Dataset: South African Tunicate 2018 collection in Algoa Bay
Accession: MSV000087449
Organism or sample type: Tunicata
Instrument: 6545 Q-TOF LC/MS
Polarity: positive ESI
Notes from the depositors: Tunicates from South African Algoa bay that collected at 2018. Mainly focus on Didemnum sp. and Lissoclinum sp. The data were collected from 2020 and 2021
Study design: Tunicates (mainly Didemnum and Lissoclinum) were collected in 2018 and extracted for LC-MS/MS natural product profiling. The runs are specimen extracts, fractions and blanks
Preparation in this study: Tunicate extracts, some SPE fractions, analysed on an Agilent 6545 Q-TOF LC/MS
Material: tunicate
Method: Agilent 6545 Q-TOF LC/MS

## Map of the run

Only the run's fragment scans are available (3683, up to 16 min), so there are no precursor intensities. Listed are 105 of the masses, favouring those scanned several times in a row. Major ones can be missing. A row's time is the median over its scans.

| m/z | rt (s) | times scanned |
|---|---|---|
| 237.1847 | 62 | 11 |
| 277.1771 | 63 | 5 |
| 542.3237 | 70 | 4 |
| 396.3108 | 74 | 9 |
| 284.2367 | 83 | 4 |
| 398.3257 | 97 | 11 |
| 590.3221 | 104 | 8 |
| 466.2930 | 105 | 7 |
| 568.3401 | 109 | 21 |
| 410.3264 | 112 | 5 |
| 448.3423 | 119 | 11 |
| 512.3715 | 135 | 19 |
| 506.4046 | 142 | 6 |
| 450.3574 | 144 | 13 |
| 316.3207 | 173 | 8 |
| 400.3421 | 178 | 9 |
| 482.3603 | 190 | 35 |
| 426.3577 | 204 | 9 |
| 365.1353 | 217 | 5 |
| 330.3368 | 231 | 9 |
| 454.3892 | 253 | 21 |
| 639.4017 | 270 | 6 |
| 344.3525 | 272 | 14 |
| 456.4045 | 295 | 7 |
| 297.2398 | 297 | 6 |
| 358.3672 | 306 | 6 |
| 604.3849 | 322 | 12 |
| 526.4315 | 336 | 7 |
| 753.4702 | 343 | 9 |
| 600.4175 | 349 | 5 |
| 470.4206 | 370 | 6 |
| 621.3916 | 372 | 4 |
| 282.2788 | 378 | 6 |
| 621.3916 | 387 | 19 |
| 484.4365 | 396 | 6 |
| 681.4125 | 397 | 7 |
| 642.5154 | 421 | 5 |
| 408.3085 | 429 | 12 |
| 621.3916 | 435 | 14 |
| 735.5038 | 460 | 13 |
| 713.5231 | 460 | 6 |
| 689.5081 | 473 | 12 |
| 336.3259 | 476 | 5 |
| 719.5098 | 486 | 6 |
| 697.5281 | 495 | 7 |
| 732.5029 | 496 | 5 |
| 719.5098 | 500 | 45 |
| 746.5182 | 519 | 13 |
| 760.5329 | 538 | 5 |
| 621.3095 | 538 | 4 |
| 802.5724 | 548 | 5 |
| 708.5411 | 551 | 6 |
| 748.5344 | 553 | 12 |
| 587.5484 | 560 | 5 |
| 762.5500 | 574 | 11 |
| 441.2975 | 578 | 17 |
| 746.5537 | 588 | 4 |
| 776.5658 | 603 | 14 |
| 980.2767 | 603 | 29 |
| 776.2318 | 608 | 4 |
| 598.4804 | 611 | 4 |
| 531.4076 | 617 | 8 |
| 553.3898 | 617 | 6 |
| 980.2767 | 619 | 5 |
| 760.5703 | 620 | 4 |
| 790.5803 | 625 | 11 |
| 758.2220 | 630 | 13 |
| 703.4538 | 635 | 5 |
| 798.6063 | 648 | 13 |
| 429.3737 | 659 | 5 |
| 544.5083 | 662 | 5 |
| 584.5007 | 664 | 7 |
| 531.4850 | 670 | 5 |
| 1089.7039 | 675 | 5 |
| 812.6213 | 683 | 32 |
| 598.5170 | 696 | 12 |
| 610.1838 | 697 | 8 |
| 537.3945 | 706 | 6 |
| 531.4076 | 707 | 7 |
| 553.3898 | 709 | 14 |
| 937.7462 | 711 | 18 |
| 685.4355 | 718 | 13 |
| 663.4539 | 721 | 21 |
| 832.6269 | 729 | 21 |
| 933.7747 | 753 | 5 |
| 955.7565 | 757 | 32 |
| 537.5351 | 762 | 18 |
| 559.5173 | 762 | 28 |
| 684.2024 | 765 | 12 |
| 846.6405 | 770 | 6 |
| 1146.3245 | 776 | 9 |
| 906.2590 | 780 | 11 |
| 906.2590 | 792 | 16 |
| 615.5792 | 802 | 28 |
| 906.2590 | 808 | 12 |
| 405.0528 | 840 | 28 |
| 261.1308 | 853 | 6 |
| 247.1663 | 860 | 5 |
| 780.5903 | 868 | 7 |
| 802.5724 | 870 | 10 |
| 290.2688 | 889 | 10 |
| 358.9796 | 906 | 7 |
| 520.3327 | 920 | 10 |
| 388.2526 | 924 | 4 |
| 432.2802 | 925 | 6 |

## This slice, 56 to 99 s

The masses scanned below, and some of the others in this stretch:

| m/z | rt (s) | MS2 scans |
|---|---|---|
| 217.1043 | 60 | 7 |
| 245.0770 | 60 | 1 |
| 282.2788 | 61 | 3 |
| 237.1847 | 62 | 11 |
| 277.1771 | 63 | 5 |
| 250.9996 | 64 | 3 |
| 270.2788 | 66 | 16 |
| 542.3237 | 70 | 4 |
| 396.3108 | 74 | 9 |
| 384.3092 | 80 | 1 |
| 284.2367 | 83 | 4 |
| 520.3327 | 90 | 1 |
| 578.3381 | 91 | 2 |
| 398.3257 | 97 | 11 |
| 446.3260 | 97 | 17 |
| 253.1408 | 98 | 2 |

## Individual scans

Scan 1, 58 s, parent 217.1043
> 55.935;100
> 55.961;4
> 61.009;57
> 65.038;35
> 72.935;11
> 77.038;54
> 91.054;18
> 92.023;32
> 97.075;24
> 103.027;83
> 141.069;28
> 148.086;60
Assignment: Low-mass fragments fit 141.069 C11H9+, 91.054 C7H7+, 77.038 C6H5+.

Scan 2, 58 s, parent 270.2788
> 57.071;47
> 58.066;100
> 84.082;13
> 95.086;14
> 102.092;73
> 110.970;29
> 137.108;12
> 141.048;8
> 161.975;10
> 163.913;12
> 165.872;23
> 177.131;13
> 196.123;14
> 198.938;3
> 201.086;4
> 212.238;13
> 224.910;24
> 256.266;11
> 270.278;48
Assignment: Best ion formula, uncertain: C17H36NO+.

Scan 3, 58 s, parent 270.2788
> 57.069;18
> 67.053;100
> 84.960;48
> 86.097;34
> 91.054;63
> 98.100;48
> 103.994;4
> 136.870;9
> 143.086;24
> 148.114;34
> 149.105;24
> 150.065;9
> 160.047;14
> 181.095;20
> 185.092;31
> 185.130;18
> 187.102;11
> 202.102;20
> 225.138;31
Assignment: The ion is C17H36NO+. This scan alone may not settle the call. Much of the strong signal is not assigned to this ion.

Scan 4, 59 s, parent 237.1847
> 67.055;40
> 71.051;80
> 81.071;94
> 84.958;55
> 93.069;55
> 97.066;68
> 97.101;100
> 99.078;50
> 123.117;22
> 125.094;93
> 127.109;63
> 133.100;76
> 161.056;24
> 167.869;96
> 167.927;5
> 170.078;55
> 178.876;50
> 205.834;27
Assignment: Best ion formula, uncertain: C15H25O2+. Much of the strong signal is not assigned to this ion.

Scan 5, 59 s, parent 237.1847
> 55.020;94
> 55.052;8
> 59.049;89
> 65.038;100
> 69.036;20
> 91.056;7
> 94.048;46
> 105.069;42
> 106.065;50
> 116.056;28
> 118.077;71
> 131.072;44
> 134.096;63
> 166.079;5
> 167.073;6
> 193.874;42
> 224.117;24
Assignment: Best ion formula, uncertain: C15H25O2+. Much of the strong signal is not assigned to this ion.

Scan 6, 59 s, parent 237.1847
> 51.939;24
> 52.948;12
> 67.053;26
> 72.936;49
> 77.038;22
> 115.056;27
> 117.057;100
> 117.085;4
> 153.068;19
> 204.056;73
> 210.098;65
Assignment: The ion is C15H25O2+. This scan alone may not settle the call. Much of the strong signal is not assigned to this ion.

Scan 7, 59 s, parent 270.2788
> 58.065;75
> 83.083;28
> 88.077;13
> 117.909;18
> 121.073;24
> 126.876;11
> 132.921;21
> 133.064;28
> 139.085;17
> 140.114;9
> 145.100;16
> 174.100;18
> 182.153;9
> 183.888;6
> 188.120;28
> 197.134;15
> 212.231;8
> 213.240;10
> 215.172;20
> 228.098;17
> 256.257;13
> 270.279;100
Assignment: Best ion formula, uncertain: C17H36NO+. Much of the strong signal is not assigned to this ion.

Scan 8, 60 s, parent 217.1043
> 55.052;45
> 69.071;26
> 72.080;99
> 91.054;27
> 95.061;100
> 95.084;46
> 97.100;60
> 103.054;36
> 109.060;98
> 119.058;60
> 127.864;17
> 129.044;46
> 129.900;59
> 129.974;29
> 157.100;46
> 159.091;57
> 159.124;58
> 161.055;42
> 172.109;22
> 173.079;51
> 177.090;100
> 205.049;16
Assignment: Best ion formula, uncertain: C8H18NaO5+. The call may need more than this one scan. Much of the strong signal is not assigned to this ion.

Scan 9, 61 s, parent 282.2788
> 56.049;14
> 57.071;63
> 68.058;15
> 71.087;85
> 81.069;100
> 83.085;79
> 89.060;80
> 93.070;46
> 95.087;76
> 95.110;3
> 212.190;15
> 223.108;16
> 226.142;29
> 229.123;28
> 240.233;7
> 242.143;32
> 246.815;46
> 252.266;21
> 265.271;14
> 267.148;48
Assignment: Low-mass fragments fit 83.085 C6H11+, 81.069 C6H9+, 56.049 C3H6N+.

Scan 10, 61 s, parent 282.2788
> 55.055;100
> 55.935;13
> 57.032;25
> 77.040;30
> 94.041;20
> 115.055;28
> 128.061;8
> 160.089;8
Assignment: The ion is C18H36NO+.

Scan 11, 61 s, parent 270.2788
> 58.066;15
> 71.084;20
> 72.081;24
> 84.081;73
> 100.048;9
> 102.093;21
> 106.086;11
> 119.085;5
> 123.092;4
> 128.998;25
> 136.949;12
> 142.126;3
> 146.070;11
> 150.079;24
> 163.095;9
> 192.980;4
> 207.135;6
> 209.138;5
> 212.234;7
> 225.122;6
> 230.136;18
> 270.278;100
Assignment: Best ion formula, uncertain: C17H36NO+.

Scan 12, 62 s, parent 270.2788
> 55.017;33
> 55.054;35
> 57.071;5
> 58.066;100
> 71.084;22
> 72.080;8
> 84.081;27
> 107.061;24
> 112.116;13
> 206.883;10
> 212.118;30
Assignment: Best ion formula, uncertain: C17H36NO+. (p = 0.84).
Fragment ions:
m/z 55.017 C3H3O+
m/z 55.054 C4H7+
m/z 58.066 C3H8N+
m/z 72.080 C4H10N+
m/z 84.081 C5H10N+

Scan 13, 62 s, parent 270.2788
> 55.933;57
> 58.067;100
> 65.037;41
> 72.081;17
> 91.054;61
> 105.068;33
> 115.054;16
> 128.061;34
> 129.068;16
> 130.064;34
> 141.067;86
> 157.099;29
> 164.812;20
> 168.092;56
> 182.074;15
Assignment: The ion is C17H36NO+. This scan alone may not settle the call. Much of the strong signal is not assigned to this ion.

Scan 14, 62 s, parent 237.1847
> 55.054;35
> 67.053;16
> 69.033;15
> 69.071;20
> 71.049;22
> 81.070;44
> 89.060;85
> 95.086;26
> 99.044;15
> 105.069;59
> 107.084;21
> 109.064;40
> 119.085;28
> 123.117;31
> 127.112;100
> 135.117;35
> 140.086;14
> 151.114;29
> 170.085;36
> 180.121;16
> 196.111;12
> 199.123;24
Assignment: The ion is C15H25O2+. (p = 0.99).
Fragment ions:
m/z 55.054 C4H7+
m/z 67.053 C5H7+
m/z 69.033 C4H5O+
m/z 69.071 C5H9+
m/z 71.049 C4H7O+
m/z 81.070 C6H9+
m/z 95.086 C7H11+
m/z 99.044 C5H7O2+
m/z 119.085 C9H11+
m/z 123.117 C9H15+
m/z 127.112 C8H15O+
m/z 135.117 C10H15+

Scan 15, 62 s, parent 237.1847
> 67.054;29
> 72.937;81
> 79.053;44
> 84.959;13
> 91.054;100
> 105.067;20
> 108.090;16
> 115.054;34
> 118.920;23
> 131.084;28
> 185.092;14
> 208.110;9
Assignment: The ion is C15H25O2+.

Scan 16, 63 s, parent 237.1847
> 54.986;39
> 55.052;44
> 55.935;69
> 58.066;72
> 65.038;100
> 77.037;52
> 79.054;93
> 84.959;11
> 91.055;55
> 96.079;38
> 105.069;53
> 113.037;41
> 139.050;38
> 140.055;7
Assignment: The ion is C15H25O2+. Much of the strong signal is not assigned to this ion.

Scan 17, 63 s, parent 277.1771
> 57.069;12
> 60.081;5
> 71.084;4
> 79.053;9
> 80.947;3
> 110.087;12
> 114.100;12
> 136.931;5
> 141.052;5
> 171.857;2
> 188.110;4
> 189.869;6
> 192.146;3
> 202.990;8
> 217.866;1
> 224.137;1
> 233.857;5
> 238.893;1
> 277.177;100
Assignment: Low-mass fragments fit 60.081 C3H10N+, 57.069 C4H9+.

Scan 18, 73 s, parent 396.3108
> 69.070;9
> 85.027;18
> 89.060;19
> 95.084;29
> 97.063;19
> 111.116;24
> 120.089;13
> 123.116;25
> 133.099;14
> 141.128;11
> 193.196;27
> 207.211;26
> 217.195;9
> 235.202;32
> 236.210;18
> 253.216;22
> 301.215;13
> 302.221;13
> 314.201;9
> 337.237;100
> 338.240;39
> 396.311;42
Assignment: The ion is C23H42NO4+. (p = 0.98).
Fragment ions:
m/z 69.070 C5H9+
m/z 111.116 C8H15+
m/z 123.116 C9H15+
m/z 141.128 C9H17O+
m/z 207.211 C15H27+
m/z 217.195 C16H25+
m/z 253.216 C16H29O2+
m/z 301.215 C20H29O2+
m/z 337.237 C20H33O4+
m/z 396.311 C23H42NO4+ precursor

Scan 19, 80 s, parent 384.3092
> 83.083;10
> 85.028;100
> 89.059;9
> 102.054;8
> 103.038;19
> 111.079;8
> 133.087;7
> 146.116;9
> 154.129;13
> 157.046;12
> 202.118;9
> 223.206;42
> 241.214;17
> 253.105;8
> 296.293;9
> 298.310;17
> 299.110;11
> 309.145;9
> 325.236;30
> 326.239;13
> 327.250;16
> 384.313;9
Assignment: Best ion formula, uncertain: C22H42NO4+. (p = 0.57).
Fragment ions:
m/z 85.028 C4H5O2+
m/z 223.206 C15H27O+
m/z 296.293 C19H38NO+
m/z 298.310 C19H40NO+
m/z 325.236 C19H33O4+
m/z 384.313 C22H42NO4+ precursor

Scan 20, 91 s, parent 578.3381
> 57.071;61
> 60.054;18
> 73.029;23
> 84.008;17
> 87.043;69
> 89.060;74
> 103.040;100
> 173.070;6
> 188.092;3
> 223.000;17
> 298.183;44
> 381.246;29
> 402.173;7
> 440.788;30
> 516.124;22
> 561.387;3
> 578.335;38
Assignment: Low-mass fragments fit 103.040 C4H7O3+, 89.060 C4H9O2+, 87.043 C4H7O2+, 84.008 C3H2NO2+, 73.029 C3H5O2+, 57.071 C4H9+.

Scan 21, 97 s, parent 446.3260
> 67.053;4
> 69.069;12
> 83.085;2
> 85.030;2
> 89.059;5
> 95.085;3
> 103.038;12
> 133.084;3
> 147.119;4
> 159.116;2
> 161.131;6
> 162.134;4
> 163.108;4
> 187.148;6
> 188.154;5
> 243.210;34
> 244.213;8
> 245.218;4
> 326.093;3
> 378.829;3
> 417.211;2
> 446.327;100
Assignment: The ion is C27H44NO4+. (p = 0.96).
Fragment ions:
m/z 69.069 C5H9+
m/z 83.085 C6H11+
m/z 95.085 C7H11+
m/z 103.038 C4H7O3+
m/z 159.116 C12H15+
m/z 187.148 C14H19+
m/z 243.210 C18H27+
m/z 446.327 C27H44NO4+ precursor

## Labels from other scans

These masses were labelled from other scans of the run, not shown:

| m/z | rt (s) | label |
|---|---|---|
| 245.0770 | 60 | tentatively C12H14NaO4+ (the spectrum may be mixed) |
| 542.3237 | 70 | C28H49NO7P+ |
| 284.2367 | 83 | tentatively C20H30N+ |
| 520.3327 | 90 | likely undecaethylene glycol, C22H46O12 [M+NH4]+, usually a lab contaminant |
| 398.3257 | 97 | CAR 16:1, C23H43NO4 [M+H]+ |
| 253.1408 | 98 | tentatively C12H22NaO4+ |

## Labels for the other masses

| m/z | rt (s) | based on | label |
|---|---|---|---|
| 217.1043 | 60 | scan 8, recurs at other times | tentatively C8H18NaO5+ (the spectrum may be mixed) (perhaps background, or a peak's tail) |
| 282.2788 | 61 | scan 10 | probably C18H36NO+ |
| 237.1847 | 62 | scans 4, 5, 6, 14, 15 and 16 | tentatively C15H25O2+ (the spectrum may be mixed) |
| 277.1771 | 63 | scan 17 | no label |
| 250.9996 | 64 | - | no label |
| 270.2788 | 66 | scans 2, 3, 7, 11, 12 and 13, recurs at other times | tentatively C17H36NO+ (perhaps background, or a peak's tail) |
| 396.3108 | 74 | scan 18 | C23H42NO4+ |
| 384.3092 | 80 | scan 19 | tentatively C22H42NO4+ |
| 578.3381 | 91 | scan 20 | no label |
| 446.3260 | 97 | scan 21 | C27H44NO4+ |